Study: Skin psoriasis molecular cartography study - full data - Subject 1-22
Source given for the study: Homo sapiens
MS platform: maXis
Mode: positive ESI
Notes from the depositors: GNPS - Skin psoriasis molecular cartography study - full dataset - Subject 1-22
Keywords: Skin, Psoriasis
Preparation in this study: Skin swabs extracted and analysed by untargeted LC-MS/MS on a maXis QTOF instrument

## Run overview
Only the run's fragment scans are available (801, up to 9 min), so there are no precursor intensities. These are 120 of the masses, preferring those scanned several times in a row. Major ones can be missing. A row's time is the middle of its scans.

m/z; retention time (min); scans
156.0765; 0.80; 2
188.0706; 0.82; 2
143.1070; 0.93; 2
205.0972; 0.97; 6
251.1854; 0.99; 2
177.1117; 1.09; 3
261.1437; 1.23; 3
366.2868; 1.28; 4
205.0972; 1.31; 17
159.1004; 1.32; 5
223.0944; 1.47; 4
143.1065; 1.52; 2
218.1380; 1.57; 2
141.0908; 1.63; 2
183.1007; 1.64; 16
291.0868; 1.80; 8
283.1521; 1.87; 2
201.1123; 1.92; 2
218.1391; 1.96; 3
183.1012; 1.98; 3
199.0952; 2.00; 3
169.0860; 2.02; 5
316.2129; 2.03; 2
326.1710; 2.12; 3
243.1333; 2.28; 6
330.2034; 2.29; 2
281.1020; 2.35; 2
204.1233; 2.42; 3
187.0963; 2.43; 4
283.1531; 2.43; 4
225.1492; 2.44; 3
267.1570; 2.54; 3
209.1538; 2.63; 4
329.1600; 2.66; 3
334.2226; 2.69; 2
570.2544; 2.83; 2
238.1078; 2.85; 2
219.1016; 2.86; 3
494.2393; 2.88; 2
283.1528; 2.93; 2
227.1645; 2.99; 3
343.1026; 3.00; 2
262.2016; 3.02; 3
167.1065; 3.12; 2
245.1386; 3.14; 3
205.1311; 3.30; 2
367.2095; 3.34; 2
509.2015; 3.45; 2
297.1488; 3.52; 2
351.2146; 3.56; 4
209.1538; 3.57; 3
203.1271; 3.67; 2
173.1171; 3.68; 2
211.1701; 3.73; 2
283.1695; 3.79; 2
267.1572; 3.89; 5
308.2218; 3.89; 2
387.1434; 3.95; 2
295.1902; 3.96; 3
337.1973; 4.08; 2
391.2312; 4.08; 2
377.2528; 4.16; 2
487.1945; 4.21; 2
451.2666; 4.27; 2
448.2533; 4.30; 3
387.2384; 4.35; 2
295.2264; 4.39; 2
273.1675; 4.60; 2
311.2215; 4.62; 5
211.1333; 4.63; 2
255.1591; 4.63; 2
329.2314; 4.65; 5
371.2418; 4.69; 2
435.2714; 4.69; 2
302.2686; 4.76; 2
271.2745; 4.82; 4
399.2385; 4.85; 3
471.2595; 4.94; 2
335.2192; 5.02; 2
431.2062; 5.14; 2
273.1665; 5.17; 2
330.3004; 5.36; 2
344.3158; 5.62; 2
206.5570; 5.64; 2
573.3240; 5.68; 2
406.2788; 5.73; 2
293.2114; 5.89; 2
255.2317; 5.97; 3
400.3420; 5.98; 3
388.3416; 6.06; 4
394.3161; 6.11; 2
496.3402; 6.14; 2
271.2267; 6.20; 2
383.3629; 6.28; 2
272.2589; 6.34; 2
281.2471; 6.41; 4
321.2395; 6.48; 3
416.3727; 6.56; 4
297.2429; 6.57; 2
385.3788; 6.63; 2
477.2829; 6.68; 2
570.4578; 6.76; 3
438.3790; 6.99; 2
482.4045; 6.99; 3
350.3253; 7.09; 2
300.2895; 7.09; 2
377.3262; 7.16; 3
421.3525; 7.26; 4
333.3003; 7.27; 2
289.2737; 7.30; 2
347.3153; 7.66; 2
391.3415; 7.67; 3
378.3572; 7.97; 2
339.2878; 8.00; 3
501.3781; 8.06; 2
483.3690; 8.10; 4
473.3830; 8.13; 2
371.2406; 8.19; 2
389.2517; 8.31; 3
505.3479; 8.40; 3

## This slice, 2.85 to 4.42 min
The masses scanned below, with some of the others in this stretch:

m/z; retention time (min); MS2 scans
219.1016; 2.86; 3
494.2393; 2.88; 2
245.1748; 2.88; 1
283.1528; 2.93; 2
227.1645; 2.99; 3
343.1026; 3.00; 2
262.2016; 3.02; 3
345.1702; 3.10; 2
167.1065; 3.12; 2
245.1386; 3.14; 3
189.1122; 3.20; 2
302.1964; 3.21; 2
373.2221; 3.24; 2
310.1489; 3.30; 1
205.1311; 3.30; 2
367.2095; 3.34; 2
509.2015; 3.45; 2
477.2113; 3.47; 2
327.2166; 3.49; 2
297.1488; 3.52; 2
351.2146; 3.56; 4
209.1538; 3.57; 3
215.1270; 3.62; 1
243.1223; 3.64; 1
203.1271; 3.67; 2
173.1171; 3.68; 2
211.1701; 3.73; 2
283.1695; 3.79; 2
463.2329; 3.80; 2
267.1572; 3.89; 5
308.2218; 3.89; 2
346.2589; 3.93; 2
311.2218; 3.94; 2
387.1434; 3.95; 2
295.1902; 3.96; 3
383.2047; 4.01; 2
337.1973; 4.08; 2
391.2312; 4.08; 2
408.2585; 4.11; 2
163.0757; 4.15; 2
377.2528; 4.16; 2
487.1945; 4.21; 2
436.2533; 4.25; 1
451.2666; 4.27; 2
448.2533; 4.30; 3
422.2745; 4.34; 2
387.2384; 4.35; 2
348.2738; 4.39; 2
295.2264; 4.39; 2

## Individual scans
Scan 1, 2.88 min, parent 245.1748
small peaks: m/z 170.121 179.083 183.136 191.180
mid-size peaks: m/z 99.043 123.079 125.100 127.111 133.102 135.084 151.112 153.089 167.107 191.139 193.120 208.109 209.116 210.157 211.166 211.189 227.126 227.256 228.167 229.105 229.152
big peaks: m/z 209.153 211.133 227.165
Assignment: Ion formula C13H25O4+; adduct and structure open.
Peak formulas, by exact mass:
  227.165 C13H23O3+ (loss of H2O)
  211.133 C12H19O3+
  209.153 C13H21O2+ (loss of 2 H2O)
  167.107 C10H15O2+
  151.112 C10H15O+
  133.102 C10H13+
  127.111 C8H15O+ (loss of C5H10O3)
  123.079 C8H11O+
  99.043 C5H7O2+ (loss of C8H18O2)

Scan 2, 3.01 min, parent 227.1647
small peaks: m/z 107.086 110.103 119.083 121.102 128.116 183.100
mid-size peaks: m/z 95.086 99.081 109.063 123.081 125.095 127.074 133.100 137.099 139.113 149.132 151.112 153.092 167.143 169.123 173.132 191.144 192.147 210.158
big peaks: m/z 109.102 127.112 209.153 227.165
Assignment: Ion formula C13H23O3+; adduct and structure open.
Peak formulas, by exact mass:
  227.165 C13H23O3+ (precursor)
  209.153 C13H21O2+ (loss of H2O)
  191.144 C13H19O+ (loss of 2 H2O)
  183.100 C10H15O3+ (loss of C3H8)
  173.132 C13H17+ (loss of 3 H2O)
  169.123 C10H17O2+ (loss of C3H6O)
  167.143 C11H19O+ (loss of C2H4O2)
  153.092 C9H13O2+ (loss of C4H10O)
  151.112 C10H15O+ (loss of C3H8O2)
  149.132 C11H17+ (loss of C2H6O3)
  139.113 C9H15O+ (loss of C4H8O2)
  133.100 C10H13+
  127.112 C8H15O+ (loss of C5H8O2)
  127.074 C7H11O2+ (loss of C6H12O)
  125.095 C8H13O+ (loss of C5H10O2)
  123.081 C8H11O+ (loss of C5H12O2)
  109.102 C8H13+ (loss of C5H10O3)
  99.081 C6H11O+ (loss of C7H12O2)
  95.086 C7H11+ (loss of C6H12O3)

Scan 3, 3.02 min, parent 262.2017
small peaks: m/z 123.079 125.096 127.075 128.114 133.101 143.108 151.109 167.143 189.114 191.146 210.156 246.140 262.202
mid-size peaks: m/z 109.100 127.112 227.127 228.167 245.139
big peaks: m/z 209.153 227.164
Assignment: C13H28NO4+; most likely C13H24O4 as [M+NH4]+. No structure assigned.
Peak formulas, by exact mass:
  262.202 C13H28NO4+ (precursor)
  227.164 C13H23O3+ (loss of H2O + NH3)
  209.153 C13H21O2+ (loss of 2 H2O + NH3)
  127.112 C8H15O+ (loss of C5H13NO3)
  109.100 C8H13+

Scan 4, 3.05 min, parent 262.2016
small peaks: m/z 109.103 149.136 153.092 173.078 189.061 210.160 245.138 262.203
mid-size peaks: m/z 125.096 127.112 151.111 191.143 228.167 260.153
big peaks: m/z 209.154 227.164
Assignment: C13H28NO4+; most likely C13H24O4 as [M+NH4]+. No structure assigned.
Peak formulas, by exact mass:
  262.203 C13H28NO4+ (precursor)
  227.164 C13H23O3+ (loss of H2O + NH3)
  209.154 C13H21O2+ (loss of 2 H2O + NH3)
  191.143 C13H19O+
  151.111 C10H15O+
  127.112 C8H15O+ (loss of C5H13NO3)
  125.096 C8H13O+

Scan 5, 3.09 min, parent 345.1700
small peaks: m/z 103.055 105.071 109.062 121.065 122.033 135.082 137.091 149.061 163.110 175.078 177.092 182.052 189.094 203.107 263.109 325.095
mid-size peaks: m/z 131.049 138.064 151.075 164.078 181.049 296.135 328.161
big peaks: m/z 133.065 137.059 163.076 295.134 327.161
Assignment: Ion formula C20H25O5+; adduct and structure open.
Peak formulas, by exact mass:
  327.161 C20H23O4+ (loss of H2O)
  295.134 C19H19O3+
  263.109 C18H15O2+
  203.107 C13H15O2+ (loss of C7H10O3)
  181.049 C9H9O4+ (loss of C11H16O)
  163.076 C10H11O2+ (loss of C10H14O3)
  151.075 C9H11O2+ (loss of C11H14O3)
  137.059 C8H9O2+
  133.065 C9H9O+
  131.049 C9H7O+
  103.055 C8H7+

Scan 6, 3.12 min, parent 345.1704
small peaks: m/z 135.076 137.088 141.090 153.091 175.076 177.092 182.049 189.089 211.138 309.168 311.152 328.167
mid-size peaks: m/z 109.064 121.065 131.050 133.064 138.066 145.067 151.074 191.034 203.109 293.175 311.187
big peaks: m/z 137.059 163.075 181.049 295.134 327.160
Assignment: Ion formula C20H25O5+; adduct and structure open. Likely class: Dibenzylbutane lignans.
Peak formulas, by exact mass:
  327.160 C20H23O4+ (loss of H2O)
  295.134 C19H19O3+
  191.034 C10H7O4+ (loss of C10H18O)
  181.049 C9H9O4+ (loss of C11H16O)
  177.092 C11H13O2+ (loss of C9H12O3)
  175.076 C11H11O2+ (loss of C9H14O3)
  163.075 C10H11O2+ (loss of C10H14O3)
  153.091 C9H13O2+ (loss of C11H12O3)
  151.074 C9H11O2+ (loss of C11H14O3)
  141.090 C8H13O2+
  137.059 C8H9O2+
  133.064 C9H9O+
  131.050 C9H7O+
  121.065 C8H9O+
  109.064 C7H9O+

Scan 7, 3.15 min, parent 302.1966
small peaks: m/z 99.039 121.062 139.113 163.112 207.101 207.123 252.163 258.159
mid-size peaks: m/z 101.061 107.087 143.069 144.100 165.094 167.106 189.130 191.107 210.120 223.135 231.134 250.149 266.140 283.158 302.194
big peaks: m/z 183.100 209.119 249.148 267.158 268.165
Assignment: C15H28NO5+; most likely C15H24O5 as [M+NH4]+. No structure assigned.
Peak formulas, by exact mass:
  302.194 C15H28NO5+ (precursor)
  268.165 C15H24O4+•
  267.158 C15H23O4+ (loss of H2O + NH3)
  249.148 C15H21O3+ (loss of 2 H2O + NH3)
  209.119 C12H17O3+
  207.123 C9H19O5+ (loss of C6H9N)
  207.101 C12H15O3+
  191.107 C12H15O2+
  167.106 C10H15O2+ (loss of C5H13NO3)
  163.112 C11H15O+
  143.069 C7H11O3+ (loss of C8H17NO2)
  101.061 C5H9O2+

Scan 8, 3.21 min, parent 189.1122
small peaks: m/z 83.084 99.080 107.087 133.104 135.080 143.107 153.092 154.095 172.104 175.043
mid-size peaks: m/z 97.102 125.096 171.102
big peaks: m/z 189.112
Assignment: Neutral formula C9H16O4 ([M+H]+); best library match Azelaic acid, SMILES O=C(O)CCCCCCCC(=O)O. (Lipids and lipid-like molecules > Fatty Acyls).
Peak formulas, by exact mass:
  189.112 C9H17O4+ (precursor)
  171.102 C9H15O3+ (loss of H2O)
  153.092 C9H13O2+ (loss of 2 H2O)
  143.107 C8H15O2+ (loss of CH2O2)
  135.080 C9H11O+ (loss of 3 H2O)
  125.096 C8H13O+ (loss of CH2O2 + H2O)
  107.087 C8H11+
  97.102 C7H13+ (loss of C2H4O4)
  83.084 C6H11+ (loss of C3H6O4)

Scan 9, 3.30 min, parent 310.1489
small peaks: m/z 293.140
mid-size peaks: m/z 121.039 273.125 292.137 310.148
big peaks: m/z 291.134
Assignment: Tentative composition C15H21N2O5+. The selected precursor is its M+1 isotope peak.

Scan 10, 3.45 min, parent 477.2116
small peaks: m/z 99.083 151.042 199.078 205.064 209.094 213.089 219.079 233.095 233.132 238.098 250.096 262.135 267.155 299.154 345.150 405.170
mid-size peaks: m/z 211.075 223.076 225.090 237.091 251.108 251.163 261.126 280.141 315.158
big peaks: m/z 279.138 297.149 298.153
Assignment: C25H33O9+; most likely C25H32O9 as [M+H]+. No structure assigned.
Peak formulas, by exact mass:
  315.158 C19H23O4+ (loss of C6H10O5)
  297.149 C19H21O3+ (loss of C6H12O6)
  279.138 C19H19O2+ (loss of C6H14O7)
  261.126 C19H17O+
  251.163 C15H23O3+
  251.108 C17H15O2+
  237.091 C16H13O2+
  233.095 C17H13O+
  225.090 C15H13O2+
  223.076 C15H11O2+
  211.075 C14H11O2+

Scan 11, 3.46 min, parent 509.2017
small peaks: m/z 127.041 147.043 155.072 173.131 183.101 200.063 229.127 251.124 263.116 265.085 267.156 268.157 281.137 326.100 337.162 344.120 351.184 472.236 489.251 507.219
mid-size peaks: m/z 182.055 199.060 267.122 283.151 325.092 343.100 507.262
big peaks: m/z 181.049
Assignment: C25H33O11+; most likely C25H32O11 as [M+H]+. No structure assigned. Likely class: Tannins.
Peak formulas, by exact mass:
  343.100 C15H19O9+ (loss of C10H14O2)
  325.092 C15H17O8+ (loss of C10H16O3)
  267.122 C14H19O5+
  199.060 C9H11O5+
  181.049 C9H9O4+

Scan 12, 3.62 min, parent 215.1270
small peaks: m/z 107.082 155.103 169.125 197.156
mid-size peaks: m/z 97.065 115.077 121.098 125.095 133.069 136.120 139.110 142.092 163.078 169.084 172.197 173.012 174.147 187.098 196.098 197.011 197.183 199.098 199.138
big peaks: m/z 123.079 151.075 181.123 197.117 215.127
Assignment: Ion formula C11H19O4+; adduct and structure open.
Peak formulas, by exact mass:
  215.127 C11H19O4+ (precursor)
  197.117 C11H17O3+ (loss of H2O)
  187.098 C9H15O4+ (loss of C2H4)
  151.075 C9H11O2+
  139.110 C9H15O+ (loss of C2H4O3)
  125.095 C8H13O+ (loss of C3H6O3)
  123.079 C8H11O+ (loss of C3H8O3)
  97.065 C6H9O+ (loss of C5H10O3)

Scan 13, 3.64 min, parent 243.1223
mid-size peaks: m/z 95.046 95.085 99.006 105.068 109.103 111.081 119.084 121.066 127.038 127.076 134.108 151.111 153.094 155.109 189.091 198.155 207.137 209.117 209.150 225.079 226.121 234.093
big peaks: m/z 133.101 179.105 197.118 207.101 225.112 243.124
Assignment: C12H19O5+; most likely C12H18O5 as [M+H]+. No structure assigned.
Peak formulas, by exact mass:
  243.124 C12H19O5+ (precursor)
  225.112 C12H17O4+ (loss of H2O)
  207.101 C12H15O3+ (loss of 2 H2O)
  197.118 C11H17O3+ (loss of CH2O2)
  189.091 C12H13O2+ (loss of 3 H2O)
  151.111 C10H15O+ (loss of C2H4O4)
  134.108 C10H14+•
  133.101 C10H13+ (loss of C2H6O5)
  127.076 C7H11O2+ (loss of C5H8O3)
  127.038 C6H7O3+ (loss of C6H12O2)
  111.081 C7H11O+ (loss of C5H8O4)
  95.085 C7H11+ (loss of C5H8O5)

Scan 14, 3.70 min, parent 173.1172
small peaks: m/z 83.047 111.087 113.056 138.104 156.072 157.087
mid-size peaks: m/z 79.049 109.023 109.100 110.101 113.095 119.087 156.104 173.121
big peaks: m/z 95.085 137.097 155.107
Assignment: C9H17O3+; most likely C9H16O3 as [M+H]+. No structure assigned.
Peak formulas, by exact mass:
  155.107 C9H15O2+ (loss of H2O)
  137.097 C9H13O+ (loss of 2 H2O)
  113.095 C7H13O+ (loss of C2H4O2)
  109.100 C8H13+ (loss of CH2O2 + H2O)
  95.085 C7H11+ (loss of C2H6O3)

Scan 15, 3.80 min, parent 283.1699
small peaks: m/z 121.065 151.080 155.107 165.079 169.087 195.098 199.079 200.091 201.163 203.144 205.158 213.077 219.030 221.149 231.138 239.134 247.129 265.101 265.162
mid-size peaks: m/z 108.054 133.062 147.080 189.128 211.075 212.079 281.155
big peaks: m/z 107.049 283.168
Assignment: Ion formula C19H23O2+; adduct and structure open. May be an in-source fragment.
Peak formulas, by exact mass:
  283.168 C19H23O2+ (precursor)
  211.075 C14H11O2+ (loss of C5H12)
  189.128 C13H17O+ (loss of C6H6O)
  147.080 C10H11O+ (loss of C9H12O)
  107.049 C7H7O+ (loss of C12H16O)

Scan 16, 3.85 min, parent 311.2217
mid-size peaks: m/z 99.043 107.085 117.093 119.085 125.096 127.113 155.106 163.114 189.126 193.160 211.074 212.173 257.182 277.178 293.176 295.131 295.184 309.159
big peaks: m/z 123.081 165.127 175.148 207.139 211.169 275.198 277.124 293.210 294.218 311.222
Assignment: Ion formula C18H31O4+; adduct and structure open.
Peak formulas, by exact mass:
  311.222 C18H31O4+ (precursor)
  294.218 C18H30O3+•
  293.210 C18H29O3+ (loss of H2O)
  277.178 C17H25O3+
  211.169 C13H23O2+ (loss of C5H8O2)
  207.139 C13H19O2+ (loss of C5H12O2)
  193.160 C13H21O+ (loss of C5H10O3)
  175.148 C13H19+ (loss of C5H12O4)
  165.127 C11H17O+ (loss of C7H14O3)
  155.106 C9H15O2+ (loss of C9H16O2)
  125.096 C8H13O+ (loss of C10H18O3)
  123.081 C8H11O+ (loss of C10H20O3)
  119.085 C9H11+ (loss of C9H20O4)
  107.085 C8H11+

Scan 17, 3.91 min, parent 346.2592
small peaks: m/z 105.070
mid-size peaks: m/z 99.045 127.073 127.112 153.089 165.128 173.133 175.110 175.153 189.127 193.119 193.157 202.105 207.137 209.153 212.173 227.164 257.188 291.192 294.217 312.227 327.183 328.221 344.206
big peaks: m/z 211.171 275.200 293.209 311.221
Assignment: C18H36NO5+; most likely C18H32O5 as [M+NH4]+. No structure assigned.
Peak formulas, by exact mass:
  311.221 C18H31O4+ (loss of H2O + NH3)
  293.209 C18H29O3+ (loss of 2 H2O + NH3)
  275.200 C18H27O2+
  227.164 C13H23O3+ (loss of C5H13NO2)
  211.171 C13H23O2+ (loss of C5H13NO3)
  189.127 C13H17O+
  173.133 C13H17+
  165.128 C11H17O+
  127.112 C8H15O+
  105.070 C8H9+

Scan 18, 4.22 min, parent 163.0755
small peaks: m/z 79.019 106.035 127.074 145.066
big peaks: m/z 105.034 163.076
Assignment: Ion formula C10H11O2+; adduct and structure open.
Peak formulas, by exact mass:
  163.076 C10H11O2+ (precursor)
  105.034 C7H5O+ (loss of C3H6O)
Structure candidates, most likely first:
  Allyl benzoate, C=CCOC(=O)c1ccccc1 as [M+H]+ 0.21
  Benzoylacetone, CC(=O)CC(=O)c1ccccc1 as [M+H]+ 0.11
  3-hydroxypropyl benzoate, O=C(OCCCO)c1ccccc1 as [M+H-H2O]+ 0.06
  other 0.62

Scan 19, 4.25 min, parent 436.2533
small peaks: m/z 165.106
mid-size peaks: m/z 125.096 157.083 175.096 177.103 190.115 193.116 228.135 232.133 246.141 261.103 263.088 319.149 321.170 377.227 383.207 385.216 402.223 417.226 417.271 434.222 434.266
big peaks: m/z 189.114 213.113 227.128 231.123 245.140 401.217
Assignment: Ion formula C20H38NO9+; adduct and structure open.
Peak formulas, by exact mass:
  401.217 C20H33O8+ (loss of H2O + NH3)
  383.207 C20H31O7+ (loss of 2 H2O + NH3)
  321.170 C18H25O5+
  245.140 C12H21O5+ (loss of C8H17NO4)
  232.133 C14H18NO2+
  231.123 C11H19O5+
  227.128 C12H19O4+
  213.113 C11H17O4+
  189.114 C12H15NO+•
  175.096 C8H15O4+
  125.096 C8H13O+

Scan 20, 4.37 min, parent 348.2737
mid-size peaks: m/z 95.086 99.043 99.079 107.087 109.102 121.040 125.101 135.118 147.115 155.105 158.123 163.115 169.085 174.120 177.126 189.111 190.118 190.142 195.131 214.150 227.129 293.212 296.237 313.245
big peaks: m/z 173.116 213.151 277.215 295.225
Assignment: C18H38NO5+; most likely C18H34O5 as [M+NH4]+. No structure assigned. Likely class: Fatty Acyls.
Peak formulas, by exact mass:
  295.225 C18H31O3+ (loss of 2 H2O + NH3)
  277.215 C18H29O2+
  189.111 C9H17O4+ (loss of C9H21NO)
  173.116 C9H17O3+ (loss of C9H21NO2)
  169.085 C9H13O3+
  135.118 C10H15+
  99.079 C6H11O+
  99.043 C5H7O2+
  95.086 C7H11+

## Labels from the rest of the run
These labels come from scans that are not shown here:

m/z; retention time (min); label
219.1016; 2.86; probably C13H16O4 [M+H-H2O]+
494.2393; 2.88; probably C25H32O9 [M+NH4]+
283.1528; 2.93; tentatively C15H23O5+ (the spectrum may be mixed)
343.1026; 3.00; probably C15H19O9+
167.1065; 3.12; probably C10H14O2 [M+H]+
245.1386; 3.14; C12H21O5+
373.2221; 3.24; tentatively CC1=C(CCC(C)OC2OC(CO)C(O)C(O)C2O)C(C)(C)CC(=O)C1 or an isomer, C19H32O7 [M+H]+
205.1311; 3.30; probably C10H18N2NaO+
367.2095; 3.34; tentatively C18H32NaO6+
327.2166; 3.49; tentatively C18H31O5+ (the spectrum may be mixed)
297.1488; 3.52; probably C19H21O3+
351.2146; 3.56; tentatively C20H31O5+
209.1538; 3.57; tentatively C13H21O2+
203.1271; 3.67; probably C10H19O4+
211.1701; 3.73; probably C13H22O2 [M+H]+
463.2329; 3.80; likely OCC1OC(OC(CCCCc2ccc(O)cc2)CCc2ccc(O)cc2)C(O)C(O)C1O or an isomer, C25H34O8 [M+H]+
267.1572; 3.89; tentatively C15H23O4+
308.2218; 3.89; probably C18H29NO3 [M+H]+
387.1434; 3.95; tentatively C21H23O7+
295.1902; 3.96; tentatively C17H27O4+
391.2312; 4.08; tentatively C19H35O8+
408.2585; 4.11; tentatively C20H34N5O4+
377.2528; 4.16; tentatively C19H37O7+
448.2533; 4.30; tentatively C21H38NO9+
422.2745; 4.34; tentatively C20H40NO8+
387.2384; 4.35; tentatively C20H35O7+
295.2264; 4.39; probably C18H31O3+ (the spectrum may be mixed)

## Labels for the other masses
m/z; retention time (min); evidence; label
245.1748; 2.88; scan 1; C13H25O4+
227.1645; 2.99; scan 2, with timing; probably [M+H-H2O]+ of the molecule that gives 262.2016 (C13H24O4)
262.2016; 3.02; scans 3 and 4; probably C13H24O4 [M+NH4]+
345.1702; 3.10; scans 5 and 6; C20H25O5+
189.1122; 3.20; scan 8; putatively Azelaic acid, C9H16O4 [M+H]+
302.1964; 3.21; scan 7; probably C15H24O5 [M+NH4]+
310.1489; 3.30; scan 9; perhaps an isotope peak of C15H21N2O5+
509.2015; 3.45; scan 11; probably C25H32O11 [M+H]+
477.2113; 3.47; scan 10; probably C25H32O9 [M+H]+
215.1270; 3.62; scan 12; C11H19O4+
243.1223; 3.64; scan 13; probably C12H18O5 [M+H]+
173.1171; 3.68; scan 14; probably C9H16O3 [M+H]+
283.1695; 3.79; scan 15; C19H23O2+
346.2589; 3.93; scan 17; probably C18H32O5 [M+NH4]+
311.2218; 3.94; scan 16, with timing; probably [M+H-H2O]+ of the molecule that gives 346.2589 (C18H32O5)
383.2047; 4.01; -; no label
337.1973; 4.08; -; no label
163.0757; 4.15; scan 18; C10H11O2+
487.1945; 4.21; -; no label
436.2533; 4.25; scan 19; C20H38NO9+
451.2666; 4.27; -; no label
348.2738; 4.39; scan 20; probably C18H34O5 [M+NH4]+

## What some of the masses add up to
- At 3.02 min, 2 masses probably come from one molecule, C13H24O4: 262.2016 [M+NH4]+ and 227.1645 [M+H-H2O]+.
- At 3.93 min, 2 masses probably come from one molecule, C18H32O5: 346.2589 [M+NH4]+ and 311.2218 [M+H-H2O]+.